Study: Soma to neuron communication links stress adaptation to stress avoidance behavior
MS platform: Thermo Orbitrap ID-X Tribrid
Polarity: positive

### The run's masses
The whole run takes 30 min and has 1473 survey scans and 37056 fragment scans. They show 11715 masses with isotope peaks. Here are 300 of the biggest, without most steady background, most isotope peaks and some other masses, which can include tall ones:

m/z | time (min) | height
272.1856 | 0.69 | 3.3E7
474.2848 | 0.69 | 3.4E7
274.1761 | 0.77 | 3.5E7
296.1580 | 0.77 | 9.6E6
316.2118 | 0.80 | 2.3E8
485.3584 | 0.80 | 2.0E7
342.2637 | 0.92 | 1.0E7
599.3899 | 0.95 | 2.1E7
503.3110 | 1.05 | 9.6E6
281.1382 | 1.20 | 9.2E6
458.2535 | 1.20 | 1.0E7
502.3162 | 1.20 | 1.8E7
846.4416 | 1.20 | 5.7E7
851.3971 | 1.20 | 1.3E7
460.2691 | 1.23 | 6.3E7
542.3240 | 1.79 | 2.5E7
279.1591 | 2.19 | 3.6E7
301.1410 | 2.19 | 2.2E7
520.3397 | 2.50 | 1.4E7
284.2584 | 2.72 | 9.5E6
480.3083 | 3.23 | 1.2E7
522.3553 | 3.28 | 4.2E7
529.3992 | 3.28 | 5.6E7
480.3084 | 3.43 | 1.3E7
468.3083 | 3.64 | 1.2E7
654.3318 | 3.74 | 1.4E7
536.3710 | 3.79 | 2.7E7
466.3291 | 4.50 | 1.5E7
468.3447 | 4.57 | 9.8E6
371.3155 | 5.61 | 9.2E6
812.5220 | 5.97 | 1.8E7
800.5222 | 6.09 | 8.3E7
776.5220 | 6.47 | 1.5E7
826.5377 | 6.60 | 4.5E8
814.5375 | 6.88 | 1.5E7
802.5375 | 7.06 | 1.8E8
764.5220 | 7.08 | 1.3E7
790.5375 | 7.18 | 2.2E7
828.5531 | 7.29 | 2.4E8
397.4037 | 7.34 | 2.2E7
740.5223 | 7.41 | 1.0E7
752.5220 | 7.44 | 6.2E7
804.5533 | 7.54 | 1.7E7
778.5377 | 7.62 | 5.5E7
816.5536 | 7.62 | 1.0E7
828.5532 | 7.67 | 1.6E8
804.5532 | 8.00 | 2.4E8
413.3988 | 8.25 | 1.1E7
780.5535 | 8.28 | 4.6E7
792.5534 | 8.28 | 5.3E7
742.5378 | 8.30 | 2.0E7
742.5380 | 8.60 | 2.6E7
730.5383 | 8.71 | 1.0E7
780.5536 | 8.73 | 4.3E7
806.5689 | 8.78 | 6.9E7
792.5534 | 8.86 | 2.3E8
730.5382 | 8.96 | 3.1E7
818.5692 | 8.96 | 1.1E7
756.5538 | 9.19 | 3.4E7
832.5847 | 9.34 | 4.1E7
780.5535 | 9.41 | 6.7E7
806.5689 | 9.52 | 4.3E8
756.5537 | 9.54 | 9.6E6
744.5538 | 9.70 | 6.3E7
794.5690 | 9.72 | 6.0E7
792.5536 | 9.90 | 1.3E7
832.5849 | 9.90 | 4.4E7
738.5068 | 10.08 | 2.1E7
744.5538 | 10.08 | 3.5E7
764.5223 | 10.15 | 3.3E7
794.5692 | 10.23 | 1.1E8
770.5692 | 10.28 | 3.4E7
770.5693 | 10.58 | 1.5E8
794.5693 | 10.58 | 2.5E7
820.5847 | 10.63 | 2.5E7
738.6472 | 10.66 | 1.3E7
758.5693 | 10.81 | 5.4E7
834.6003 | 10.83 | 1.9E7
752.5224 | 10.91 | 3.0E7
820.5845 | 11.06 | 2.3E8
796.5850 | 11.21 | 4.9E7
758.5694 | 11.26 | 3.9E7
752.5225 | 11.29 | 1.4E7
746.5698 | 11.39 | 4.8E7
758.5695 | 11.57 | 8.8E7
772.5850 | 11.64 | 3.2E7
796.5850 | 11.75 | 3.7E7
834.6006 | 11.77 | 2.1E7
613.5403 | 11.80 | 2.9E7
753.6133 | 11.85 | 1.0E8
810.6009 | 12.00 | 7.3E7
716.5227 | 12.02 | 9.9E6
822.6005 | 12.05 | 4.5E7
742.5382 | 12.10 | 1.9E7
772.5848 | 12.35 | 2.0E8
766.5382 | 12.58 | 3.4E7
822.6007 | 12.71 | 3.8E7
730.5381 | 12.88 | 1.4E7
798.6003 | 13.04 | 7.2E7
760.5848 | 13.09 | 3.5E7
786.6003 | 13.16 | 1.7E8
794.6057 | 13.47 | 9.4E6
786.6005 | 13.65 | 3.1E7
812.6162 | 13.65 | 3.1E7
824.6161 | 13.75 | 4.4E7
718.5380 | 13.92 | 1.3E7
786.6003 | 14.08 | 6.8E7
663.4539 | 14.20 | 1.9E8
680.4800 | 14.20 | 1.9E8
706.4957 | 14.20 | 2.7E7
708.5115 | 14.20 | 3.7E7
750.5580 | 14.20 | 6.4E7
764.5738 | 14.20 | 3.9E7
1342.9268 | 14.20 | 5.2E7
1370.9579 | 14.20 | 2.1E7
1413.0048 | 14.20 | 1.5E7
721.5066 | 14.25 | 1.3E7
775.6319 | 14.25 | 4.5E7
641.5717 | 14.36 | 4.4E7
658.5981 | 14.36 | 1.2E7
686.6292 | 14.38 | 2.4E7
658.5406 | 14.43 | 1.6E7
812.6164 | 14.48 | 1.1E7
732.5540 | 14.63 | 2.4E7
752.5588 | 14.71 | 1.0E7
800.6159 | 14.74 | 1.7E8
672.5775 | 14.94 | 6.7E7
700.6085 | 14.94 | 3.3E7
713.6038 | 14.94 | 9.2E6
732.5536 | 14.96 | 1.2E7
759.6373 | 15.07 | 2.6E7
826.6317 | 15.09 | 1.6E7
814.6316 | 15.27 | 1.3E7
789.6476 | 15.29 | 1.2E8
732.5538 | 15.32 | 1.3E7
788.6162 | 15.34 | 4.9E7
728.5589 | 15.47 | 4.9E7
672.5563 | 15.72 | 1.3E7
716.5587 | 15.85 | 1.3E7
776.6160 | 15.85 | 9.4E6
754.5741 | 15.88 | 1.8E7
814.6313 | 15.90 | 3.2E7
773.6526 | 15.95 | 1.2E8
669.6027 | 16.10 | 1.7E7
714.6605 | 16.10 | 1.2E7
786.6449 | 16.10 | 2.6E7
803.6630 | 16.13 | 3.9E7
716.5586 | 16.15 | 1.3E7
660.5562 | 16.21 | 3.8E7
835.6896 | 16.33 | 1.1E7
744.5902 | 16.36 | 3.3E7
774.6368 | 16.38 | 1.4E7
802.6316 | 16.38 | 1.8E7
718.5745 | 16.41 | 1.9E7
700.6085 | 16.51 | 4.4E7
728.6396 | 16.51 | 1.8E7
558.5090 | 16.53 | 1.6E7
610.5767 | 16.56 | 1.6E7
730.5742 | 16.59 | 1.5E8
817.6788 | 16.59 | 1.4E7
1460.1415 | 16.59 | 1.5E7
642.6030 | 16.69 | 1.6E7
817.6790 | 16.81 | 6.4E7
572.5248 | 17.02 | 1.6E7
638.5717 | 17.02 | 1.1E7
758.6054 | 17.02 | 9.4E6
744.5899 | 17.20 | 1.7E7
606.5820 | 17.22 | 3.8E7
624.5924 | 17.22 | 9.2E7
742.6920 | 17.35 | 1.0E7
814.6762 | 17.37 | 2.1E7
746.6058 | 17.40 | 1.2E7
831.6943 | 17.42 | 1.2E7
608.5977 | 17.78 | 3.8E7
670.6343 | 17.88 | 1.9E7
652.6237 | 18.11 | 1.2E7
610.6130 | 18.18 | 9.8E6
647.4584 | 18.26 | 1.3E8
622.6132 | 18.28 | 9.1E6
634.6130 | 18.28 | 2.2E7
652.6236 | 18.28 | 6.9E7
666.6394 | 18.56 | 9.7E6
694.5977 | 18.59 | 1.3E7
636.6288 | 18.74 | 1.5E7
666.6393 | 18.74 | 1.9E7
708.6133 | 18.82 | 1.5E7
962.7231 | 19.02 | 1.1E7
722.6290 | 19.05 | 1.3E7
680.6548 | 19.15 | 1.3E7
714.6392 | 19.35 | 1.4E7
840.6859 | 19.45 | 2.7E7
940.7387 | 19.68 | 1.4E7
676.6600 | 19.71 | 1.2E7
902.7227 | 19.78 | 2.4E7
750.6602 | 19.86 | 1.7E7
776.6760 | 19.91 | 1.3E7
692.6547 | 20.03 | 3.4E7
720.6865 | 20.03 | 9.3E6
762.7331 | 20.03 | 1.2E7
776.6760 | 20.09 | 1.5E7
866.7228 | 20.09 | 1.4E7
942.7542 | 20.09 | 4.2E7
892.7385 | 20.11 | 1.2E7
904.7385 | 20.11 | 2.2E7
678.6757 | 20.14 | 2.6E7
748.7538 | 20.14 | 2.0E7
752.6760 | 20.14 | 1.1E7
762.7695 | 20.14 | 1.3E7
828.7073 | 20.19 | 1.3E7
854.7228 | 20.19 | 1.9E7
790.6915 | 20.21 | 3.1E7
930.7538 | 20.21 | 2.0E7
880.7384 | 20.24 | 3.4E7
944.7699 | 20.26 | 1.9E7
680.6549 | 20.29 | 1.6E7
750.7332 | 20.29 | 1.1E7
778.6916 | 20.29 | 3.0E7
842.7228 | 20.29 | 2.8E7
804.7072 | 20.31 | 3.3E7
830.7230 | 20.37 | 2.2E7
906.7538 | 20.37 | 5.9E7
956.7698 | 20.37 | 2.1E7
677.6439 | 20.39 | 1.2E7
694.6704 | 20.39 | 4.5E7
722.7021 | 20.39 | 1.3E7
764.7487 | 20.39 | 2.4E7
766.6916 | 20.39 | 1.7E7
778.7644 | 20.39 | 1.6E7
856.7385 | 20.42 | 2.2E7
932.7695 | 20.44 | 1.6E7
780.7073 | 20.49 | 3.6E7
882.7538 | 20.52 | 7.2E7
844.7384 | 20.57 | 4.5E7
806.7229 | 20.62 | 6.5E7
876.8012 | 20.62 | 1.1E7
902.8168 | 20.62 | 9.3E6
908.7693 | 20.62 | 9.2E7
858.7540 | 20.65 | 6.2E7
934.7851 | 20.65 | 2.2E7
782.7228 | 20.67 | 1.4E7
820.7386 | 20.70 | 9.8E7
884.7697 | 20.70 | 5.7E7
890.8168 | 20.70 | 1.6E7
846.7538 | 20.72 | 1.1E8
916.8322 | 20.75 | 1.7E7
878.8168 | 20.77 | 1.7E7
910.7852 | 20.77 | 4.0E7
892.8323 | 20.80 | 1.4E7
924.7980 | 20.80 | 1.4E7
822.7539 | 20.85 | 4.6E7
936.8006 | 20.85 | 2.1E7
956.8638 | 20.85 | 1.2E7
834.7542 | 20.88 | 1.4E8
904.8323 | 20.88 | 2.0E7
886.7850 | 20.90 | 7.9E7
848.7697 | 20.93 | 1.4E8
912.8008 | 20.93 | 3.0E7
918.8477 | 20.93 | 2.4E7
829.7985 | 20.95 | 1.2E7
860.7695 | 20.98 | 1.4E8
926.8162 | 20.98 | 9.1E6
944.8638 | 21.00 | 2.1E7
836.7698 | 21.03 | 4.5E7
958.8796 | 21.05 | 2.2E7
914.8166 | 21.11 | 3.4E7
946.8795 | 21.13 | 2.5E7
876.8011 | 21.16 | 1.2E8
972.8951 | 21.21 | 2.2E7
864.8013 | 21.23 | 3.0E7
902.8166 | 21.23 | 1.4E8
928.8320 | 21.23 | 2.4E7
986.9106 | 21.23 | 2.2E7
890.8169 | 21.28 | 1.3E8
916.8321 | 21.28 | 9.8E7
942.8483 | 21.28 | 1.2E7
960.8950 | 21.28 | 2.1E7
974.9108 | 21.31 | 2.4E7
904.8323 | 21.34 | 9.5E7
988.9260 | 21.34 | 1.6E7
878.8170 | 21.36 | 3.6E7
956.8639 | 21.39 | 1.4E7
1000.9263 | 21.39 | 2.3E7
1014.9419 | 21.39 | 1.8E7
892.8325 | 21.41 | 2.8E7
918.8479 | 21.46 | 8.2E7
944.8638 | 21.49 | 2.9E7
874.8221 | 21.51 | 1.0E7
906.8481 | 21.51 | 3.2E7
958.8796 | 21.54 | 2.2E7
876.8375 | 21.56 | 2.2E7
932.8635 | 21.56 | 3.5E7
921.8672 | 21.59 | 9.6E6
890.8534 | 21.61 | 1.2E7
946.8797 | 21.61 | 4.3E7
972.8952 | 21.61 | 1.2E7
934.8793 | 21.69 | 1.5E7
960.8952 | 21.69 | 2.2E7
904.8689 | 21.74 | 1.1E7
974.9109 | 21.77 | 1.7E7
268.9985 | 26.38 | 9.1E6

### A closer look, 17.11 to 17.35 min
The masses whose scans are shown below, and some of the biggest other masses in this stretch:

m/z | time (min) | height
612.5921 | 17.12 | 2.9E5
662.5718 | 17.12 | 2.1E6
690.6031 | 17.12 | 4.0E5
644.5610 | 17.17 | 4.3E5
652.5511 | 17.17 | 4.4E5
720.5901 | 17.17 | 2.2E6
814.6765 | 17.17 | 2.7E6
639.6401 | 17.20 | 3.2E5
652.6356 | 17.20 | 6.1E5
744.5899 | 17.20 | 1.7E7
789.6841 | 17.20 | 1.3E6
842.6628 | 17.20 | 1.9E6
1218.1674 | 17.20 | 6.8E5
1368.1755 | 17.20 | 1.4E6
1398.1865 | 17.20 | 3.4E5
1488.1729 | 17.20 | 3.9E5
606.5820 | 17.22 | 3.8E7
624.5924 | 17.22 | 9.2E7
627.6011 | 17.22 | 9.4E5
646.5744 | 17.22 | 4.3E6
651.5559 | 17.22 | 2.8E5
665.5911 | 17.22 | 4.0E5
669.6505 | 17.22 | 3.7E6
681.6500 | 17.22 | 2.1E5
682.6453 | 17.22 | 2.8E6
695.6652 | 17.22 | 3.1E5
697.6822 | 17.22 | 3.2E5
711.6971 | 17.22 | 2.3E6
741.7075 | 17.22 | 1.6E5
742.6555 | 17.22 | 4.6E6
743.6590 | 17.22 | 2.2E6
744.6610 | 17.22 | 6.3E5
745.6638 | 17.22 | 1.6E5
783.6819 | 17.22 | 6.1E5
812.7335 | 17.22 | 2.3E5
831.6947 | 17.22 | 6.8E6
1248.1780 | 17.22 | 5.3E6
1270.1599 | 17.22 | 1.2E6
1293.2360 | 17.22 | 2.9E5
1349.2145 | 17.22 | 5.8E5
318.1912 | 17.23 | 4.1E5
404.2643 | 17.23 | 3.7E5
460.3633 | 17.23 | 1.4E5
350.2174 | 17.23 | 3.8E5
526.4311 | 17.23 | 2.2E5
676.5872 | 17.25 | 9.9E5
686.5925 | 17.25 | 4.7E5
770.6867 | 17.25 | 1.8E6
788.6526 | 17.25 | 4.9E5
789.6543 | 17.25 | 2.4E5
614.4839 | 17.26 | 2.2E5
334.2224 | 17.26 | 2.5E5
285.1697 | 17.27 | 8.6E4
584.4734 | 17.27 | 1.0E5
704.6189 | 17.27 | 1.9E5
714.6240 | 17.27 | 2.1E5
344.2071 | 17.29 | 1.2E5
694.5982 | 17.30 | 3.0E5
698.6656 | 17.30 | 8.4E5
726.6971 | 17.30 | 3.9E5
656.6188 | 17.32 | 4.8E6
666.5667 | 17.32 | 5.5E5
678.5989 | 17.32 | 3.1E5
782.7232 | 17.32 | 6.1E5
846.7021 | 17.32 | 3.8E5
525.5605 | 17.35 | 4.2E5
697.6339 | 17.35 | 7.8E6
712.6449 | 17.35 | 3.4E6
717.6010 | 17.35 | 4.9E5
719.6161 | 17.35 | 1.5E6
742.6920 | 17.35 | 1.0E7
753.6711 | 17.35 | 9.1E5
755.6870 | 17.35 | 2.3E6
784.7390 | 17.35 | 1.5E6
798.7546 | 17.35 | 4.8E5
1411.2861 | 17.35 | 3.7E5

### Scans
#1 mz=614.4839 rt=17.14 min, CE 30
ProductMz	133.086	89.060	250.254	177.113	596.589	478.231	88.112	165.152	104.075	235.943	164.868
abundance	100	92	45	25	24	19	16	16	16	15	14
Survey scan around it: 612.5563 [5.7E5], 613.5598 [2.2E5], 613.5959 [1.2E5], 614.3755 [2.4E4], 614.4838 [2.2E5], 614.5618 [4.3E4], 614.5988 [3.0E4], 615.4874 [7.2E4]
Ion formula probably C31H68NO10+.
Peaks: 133.086 = C6H13O3+; 89.060 = C4H9O2+
Possible structures for C31H64O10 [M+NH4]+ (probability): CCCCCCCCCCCCCOCCOCCOCCOCCOCCOCCOCCOCCOCCO (0.18); none of these (0.82)

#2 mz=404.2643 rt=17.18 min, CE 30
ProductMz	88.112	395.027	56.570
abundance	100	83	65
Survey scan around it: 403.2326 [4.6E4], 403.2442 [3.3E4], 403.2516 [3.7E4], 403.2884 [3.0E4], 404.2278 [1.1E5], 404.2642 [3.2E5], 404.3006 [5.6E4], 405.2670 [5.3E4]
Ion formula probably C20H38NO7+. This scan alone may not settle the call. Some main peaks are unassigned, so the spectrum may be mixed.

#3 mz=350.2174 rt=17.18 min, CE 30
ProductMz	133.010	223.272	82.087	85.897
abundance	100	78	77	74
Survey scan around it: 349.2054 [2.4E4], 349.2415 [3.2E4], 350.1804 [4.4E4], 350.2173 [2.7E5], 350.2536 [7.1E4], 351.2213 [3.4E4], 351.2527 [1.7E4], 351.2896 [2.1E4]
Ion formula probably C16H32NO7+. Another ion of the same compound would help confirm this. Some main peaks are unassigned, so the spectrum may be mixed.

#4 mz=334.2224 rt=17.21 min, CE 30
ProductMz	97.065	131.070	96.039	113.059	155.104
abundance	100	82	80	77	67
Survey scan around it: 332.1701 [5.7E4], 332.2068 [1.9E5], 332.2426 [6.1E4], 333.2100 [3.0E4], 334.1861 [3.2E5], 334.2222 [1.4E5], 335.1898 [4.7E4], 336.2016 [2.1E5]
Ion formula probably C16H32NO6+. The spectrum may be mixed.
Peaks: 131.070 = C6H11O3+; 113.059 = C6H9O2+; 97.065 = C6H9O+

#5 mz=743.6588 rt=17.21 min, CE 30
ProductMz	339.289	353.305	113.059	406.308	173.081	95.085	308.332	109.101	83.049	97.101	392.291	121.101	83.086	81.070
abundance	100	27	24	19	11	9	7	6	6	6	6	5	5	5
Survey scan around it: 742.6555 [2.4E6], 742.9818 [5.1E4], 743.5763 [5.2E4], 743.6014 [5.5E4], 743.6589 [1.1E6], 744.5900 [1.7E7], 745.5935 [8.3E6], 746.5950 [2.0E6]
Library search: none. Tentative formulas, best first: C45H91O5S+, score 0.09. Fragments with one fitting formula: 173.081 C8H13O4+, 121.101 C9H13+, 113.059 C6H9O2+, 109.101 C8H13+, 97.101 C7H13+, 95.085 C7H11+, 83.086 C6H11+, 83.049 C5H7O+.

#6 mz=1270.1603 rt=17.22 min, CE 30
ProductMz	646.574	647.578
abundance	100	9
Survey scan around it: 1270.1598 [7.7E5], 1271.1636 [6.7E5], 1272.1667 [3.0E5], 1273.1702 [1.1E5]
The ion is C78H154N2NaO8+. Another ion of the same compound would help confirm this. Some main peaks are unassigned, so the spectrum may be mixed.

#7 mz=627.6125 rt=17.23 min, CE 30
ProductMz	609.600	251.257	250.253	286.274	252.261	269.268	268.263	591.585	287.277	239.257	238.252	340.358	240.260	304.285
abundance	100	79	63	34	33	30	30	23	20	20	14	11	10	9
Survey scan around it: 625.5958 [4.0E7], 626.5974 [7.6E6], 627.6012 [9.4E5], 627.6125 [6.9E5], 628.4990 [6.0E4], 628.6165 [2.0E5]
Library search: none. Formula: undetermined. Precursor loses H2O to 609.600. The spectrum may be mixed.

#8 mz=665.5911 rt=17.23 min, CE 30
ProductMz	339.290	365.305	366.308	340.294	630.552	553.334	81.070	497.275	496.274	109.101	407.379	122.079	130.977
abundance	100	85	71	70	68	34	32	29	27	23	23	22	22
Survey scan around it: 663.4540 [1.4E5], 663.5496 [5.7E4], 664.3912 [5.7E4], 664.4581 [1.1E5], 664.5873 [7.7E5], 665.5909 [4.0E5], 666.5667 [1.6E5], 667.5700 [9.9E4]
Ion formula probably C41H78NO5+. What was isolated is the M+1 isotope of that ion.

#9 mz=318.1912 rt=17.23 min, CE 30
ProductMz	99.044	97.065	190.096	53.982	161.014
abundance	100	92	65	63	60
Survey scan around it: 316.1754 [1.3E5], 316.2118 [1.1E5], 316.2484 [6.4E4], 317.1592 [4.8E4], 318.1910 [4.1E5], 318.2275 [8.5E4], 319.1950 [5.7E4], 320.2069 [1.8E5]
Ion formula probably C15H28NO6+. This scan alone may not settle the call.
Peaks: 99.044 = C5H7O2+; 97.065 = C6H9O+

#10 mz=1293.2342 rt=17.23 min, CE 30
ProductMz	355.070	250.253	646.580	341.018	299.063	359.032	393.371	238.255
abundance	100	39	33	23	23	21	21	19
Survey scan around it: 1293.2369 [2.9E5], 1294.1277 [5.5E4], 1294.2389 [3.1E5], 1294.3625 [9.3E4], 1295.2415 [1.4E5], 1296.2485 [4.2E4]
Likely siloxane background ion. This scan alone may not settle the call.

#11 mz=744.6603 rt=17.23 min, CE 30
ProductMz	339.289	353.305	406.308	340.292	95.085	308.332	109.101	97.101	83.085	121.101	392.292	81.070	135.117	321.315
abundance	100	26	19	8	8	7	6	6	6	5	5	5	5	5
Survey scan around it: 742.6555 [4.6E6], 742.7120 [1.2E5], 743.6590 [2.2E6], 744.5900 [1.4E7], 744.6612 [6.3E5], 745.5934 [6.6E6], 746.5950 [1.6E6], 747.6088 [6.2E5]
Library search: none. Formula: undetermined. Fragments with one fitting formula: 135.117 C10H15+, 121.101 C9H13+, 109.101 C8H13+, 97.101 C7H13+, 95.085 C7H11+, 83.085 C6H11+, 81.070 C6H9+. The spectrum may be mixed.

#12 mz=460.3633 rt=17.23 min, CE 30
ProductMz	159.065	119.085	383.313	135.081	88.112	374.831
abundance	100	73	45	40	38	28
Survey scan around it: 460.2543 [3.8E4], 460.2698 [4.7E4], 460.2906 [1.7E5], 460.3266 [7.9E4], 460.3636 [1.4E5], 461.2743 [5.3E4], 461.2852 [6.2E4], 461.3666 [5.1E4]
The ion is C25H50NO6+. Likely class: Glycerolipids.
Peaks: 159.065 = C7H11O4+; 119.085 = C9H11+

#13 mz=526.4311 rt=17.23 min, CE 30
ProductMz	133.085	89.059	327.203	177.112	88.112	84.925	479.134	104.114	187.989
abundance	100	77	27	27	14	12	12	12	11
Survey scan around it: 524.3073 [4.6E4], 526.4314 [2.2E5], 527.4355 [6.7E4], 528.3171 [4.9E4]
Ion C27H60NO8+, likely [M+NH4]+ of C27H56O8; structure open. Likely class: Organooxygen compounds.
Possible structures for C27H56O8 [M+NH4]+ (probability): CCCCCCCCCCCCCOCCOCCOCCOCCOCCOCCOCCO (0.19); CCCCCCCCCCCC(C)OCCOCCOCCOCCOCCOCCOCCO (in silico) (0.10); none of these (0.71)

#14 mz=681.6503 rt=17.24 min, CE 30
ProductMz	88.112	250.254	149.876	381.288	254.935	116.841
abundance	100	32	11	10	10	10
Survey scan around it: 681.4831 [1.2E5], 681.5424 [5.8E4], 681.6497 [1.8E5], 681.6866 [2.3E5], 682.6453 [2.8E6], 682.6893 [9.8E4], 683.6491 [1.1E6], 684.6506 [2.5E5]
A weak lead: Cer 42:2;O3, C42H81NO4, [M+NH4]+. The spectrum may be mixed.
Peaks: 88.112 = C5H14N+

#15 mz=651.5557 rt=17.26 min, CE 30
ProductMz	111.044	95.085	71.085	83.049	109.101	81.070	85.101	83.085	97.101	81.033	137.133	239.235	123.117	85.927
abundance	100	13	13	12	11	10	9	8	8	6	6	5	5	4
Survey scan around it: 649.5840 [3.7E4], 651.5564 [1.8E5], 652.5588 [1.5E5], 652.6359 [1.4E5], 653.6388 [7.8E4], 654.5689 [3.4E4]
The ion is C40H75O6+.
Peaks: 137.133 = C10H17+; 123.117 = C9H15+; 111.044 = C6H7O2+; 109.101 = C8H13+; 97.101 = C7H13+; 95.085 = C7H11+; 85.101 = C6H13+; 83.085 = C6H11+; 83.049 = C5H7O+; 81.070 = C6H9+; 81.033 = C5H5O+; 71.085 = C5H11+

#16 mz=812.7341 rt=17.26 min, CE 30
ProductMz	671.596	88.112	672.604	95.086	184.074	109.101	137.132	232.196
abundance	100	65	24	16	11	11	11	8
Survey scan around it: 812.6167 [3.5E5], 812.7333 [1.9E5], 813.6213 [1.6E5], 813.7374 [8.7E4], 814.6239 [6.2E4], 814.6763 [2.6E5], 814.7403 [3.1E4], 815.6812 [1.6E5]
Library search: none. Formula: undetermined. Fragments with one fitting formula: 137.132 C10H17+, 109.101 C8H13+, 95.086 C7H11+, 88.112 C5H14N+. The spectrum may be mixed.

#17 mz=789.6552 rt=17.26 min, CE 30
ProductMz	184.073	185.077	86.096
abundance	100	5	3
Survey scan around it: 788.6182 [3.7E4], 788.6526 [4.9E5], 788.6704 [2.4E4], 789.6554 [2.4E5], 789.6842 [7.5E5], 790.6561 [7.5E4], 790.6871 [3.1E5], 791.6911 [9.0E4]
Probably PC O-37:1, C45H90NO7P, as [M+H]+. What was isolated is the M+1 isotope of that ion. The spectrum may be mixed.

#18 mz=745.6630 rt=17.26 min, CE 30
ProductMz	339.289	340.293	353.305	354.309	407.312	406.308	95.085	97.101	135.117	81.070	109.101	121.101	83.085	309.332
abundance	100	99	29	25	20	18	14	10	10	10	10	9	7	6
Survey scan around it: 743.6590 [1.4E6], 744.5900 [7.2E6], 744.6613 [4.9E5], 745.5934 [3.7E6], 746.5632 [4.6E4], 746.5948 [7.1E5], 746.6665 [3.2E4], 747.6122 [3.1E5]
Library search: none. Formula: undetermined. Fragments with one fitting formula: 135.117 C10H15+, 121.101 C9H13+, 109.101 C8H13+, 97.101 C7H13+, 95.085 C7H11+, 83.085 C6H11+, 81.070 C6H9+. The spectrum may be mixed.

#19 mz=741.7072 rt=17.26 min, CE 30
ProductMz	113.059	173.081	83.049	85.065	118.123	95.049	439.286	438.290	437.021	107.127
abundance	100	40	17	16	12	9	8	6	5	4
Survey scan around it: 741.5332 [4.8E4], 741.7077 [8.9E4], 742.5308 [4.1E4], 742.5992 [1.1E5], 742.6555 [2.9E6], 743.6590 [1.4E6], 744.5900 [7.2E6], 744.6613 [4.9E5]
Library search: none. Formula: undetermined. Fragments with one fitting formula: 173.081 C8H13O4+, 113.059 C6H9O2+, 95.049 C6H7O+, 85.065 C5H9O+, 83.049 C5H7O+.

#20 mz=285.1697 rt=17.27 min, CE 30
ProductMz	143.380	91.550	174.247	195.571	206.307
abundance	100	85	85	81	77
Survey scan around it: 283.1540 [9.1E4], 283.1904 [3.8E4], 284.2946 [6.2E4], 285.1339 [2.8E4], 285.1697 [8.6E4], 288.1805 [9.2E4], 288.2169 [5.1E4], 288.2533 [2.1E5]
Ion formula probably C15H25O5+. Another ion of the same compound would help confirm this. Some main peaks are unassigned, so the spectrum may be mixed.

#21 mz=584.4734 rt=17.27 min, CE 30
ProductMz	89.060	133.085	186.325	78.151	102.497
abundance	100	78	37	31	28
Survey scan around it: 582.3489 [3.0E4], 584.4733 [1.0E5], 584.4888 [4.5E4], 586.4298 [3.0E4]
[M+NH4]+ of C30H62O9; a weak lead is CCCCCCCCCCCCCCOCCOCCOCCOCCOCCOCCOCCOCCO or something close to it. Likely class: Organooxygen compounds. This scan alone may not settle the call.
Peaks: 133.085 = C6H13O3+; 89.060 = C4H9O2+

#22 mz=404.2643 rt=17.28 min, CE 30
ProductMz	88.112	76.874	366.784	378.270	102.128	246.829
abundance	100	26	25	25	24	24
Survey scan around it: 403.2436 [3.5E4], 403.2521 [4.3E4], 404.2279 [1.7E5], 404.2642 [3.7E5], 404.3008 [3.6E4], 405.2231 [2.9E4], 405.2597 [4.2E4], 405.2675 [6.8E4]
Ion formula probably C20H38NO7+. Another ion of the same compound would help confirm this.
Peaks: 102.128 = C6H16N+; 88.112 = C5H14N+

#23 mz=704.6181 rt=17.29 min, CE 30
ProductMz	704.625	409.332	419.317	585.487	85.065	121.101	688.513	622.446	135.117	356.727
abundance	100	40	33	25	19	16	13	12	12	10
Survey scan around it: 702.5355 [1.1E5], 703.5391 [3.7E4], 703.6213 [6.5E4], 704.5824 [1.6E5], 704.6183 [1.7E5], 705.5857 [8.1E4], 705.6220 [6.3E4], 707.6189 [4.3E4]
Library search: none. Formula: undetermined. Fragments with one fitting formula: 135.117 C10H15+, 121.101 C9H13+, 85.065 C5H9O+.

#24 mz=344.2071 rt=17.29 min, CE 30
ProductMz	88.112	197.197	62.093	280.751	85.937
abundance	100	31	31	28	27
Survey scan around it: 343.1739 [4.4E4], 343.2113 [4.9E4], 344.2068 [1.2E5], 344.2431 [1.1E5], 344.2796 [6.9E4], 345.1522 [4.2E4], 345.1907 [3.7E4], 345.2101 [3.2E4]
Ion formula probably C17H30NO6+. Another ion of the same compound would help confirm this. The spectrum may be mixed.

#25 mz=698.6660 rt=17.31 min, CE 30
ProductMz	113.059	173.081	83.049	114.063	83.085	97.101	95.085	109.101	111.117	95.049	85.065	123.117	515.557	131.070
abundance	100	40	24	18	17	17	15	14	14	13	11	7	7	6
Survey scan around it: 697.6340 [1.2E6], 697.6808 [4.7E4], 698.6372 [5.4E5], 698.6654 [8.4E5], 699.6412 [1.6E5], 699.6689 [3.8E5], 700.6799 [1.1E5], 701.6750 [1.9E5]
Ion C43H88NO5+, likely [M+NH4]+ of C43H84O5; structure open. Likely class: Organooxygen compounds.
Peaks: 173.081 = C8H13O4+; 131.070 = C6H11O3+; 123.117 = C9H15+; 113.059 = C6H9O2+; 111.117 = C8H15+; 109.101 = C8H13+; 97.101 = C7H13+; 95.085 = C7H11+; 95.049 = C6H7O+; 85.065 = C5H9O+; 83.085 = C6H11+; 83.049 = C5H7O+

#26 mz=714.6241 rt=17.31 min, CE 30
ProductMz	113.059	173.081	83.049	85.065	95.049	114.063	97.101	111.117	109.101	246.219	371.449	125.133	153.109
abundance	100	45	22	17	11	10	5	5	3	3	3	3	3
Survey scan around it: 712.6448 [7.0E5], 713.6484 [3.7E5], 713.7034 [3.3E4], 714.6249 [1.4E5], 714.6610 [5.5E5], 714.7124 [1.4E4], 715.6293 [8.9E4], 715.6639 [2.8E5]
Ion C42H84NO7+, likely [M+NH4]+ of C42H80O7; structure open. The spectrum may be mixed.
Peaks: 173.081 = C8H13O4+; 113.059 = C6H9O2+; 111.117 = C8H15+; 97.101 = C7H13+; 95.049 = C6H7O+; 85.065 = C5H9O+; 83.049 = C5H7O+

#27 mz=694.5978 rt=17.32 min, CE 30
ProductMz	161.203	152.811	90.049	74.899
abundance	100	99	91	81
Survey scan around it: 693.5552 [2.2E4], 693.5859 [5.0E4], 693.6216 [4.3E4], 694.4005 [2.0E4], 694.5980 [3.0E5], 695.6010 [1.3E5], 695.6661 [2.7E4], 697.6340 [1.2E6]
Ion formula probably C42H80NO6+. Another ion of the same compound would help confirm this. Some main peaks are unassigned, so the spectrum may be mixed.

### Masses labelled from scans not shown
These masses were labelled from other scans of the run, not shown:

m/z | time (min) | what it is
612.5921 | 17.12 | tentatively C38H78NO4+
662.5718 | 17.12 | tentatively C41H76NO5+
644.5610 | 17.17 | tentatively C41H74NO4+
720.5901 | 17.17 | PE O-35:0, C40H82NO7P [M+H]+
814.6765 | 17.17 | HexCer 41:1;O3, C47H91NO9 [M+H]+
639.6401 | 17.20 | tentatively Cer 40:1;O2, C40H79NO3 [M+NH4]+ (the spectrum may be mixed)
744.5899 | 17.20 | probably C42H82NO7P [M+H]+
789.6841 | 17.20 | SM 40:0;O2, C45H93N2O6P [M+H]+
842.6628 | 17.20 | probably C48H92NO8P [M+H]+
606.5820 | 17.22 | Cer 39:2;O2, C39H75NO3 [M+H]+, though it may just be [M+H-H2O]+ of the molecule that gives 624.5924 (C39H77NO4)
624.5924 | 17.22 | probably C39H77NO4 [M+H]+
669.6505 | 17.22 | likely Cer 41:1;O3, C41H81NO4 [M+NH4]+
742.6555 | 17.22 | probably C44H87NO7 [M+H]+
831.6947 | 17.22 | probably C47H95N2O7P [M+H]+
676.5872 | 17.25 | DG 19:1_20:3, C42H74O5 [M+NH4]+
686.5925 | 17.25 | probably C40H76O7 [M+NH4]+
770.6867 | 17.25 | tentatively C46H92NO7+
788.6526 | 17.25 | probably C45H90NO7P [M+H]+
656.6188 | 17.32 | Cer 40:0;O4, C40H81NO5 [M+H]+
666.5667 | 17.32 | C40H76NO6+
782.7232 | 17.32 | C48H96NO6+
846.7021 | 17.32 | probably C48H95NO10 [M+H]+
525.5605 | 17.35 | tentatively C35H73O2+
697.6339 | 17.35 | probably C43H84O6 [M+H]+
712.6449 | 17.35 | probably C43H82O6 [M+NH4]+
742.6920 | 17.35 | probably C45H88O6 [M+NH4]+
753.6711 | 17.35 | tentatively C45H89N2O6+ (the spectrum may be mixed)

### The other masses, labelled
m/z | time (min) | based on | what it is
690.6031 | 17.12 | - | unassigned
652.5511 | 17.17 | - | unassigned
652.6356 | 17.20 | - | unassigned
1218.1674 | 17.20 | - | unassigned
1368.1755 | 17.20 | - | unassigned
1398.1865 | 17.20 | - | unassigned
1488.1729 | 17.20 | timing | probably [2M+H]+ of the molecule that gives 744.5899 (C42H82NO7P)
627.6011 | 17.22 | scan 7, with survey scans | probably an isotope peak of 624.5924
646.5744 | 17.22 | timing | probably [M+Na]+ of the molecule that gives 624.5924 (C39H77NO4)
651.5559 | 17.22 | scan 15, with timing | probably [M+H-H2O]+ of the molecule that gives 686.5925 (C40H76O7)
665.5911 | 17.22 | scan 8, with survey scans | probably an isotope peak of 664.5875
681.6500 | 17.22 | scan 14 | tentatively Cer 42:2;O3, C42H81NO4 [M+NH4]+ (the spectrum may be mixed)
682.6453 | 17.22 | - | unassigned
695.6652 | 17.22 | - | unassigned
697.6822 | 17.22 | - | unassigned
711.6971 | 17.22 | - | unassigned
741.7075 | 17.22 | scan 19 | unassigned
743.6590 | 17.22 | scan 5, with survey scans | probably an isotope peak of 742.6555
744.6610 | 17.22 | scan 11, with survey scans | probably an isotope peak of 742.6555
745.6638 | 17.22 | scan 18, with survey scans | probably an isotope peak of 742.6555
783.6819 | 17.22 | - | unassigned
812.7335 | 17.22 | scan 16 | unassigned
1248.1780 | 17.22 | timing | probably [2M+H]+ of the molecule that gives 624.5924 (C39H77NO4)
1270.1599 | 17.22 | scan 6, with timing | probably [2M+Na]+ of the molecule that gives 624.5924 (C39H77NO4)
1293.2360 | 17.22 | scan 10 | probably a siloxane background ion
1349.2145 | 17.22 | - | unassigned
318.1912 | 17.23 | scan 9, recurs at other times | tentatively C15H28NO6+ (perhaps background, or a peak's tail)
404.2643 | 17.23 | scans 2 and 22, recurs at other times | tentatively C20H38NO7+ (the spectrum may be mixed) (perhaps background, or a peak's tail)
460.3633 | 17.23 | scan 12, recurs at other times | C25H50NO6+ (perhaps background, or a peak's tail)
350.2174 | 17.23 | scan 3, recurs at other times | tentatively C16H32NO7+ (the spectrum may be mixed) (perhaps background, or a peak's tail)
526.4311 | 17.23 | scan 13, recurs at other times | probably C27H56O8 [M+NH4]+ (perhaps background, or a peak's tail)
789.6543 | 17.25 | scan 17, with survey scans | probably an isotope peak of 788.6526
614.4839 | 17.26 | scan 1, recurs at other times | tentatively C31H68NO10+ (perhaps background, or a peak's tail)
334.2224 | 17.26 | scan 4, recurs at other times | tentatively C16H32NO6+ (the spectrum may be mixed) (perhaps background, or a peak's tail)
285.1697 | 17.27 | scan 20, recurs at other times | tentatively C15H25O5+ (the spectrum may be mixed) (perhaps background, or a peak's tail)
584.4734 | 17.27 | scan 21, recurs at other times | tentatively CCCCCCCCCCCCCCOCCOCCOCCOCCOCCOCCOCCOCCO or an isomer, C30H62O9 [M+NH4]+, usually a lab contaminant (perhaps background, or a peak's tail)
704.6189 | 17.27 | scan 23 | unassigned
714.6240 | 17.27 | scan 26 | probably C42H80O7 [M+NH4]+ (the spectrum may be mixed)
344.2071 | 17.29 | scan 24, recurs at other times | tentatively C17H30NO6+ (the spectrum may be mixed) (perhaps background, or a peak's tail)
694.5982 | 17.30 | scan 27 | tentatively C42H80NO6+ (the spectrum may be mixed)
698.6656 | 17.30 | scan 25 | probably C43H84O5 [M+NH4]+
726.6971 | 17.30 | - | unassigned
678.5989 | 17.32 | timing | probably [M+Na]+ of the molecule that gives 656.6188 (Cer 40:0;O4)
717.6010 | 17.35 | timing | probably [M+Na]+ of the molecule that gives 712.6449 (C43H82O6)
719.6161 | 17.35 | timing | probably [M+Na]+ of the molecule that gives 697.6339 (C43H84O6)
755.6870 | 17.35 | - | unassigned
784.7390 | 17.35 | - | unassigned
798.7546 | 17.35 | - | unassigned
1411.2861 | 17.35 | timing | probably [2M+NH4]+ of the molecule that gives 697.6339 (C43H84O6)

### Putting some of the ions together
- At 17.20 min, 2 masses probably come from one molecule, C42H82NO7P: 744.5899 [M+H]+ and 1488.1729 [2M+H]+.
- At 17.22 min, 4 masses probably come from one molecule, C39H77NO4: 624.5924 [M+H]+, 646.5744 [M+Na]+, 1248.1780 [2M+H]+ and 1270.1599 [2M+Na]+.
- At 17.25 min, 2 masses probably come from one molecule, C40H76O7: 686.5925 [M+NH4]+ and 651.5559 [M+H-H2O]+.
- At 17.32 min, 2 masses probably come from one molecule, Cer 40:0;O4 (C40H81NO5): 656.6188 [M+H]+ and 678.5989 [M+Na]+.
- At 17.35 min, 3 masses probably come from one molecule, C43H84O6: 697.6339 [M+H]+, 719.6161 [M+Na]+ and 1411.2861 [2M+NH4]+.
- At 17.35 min, 2 masses probably come from one molecule, C43H82O6: 712.6449 [M+NH4]+ and 717.6010 [M+Na]+.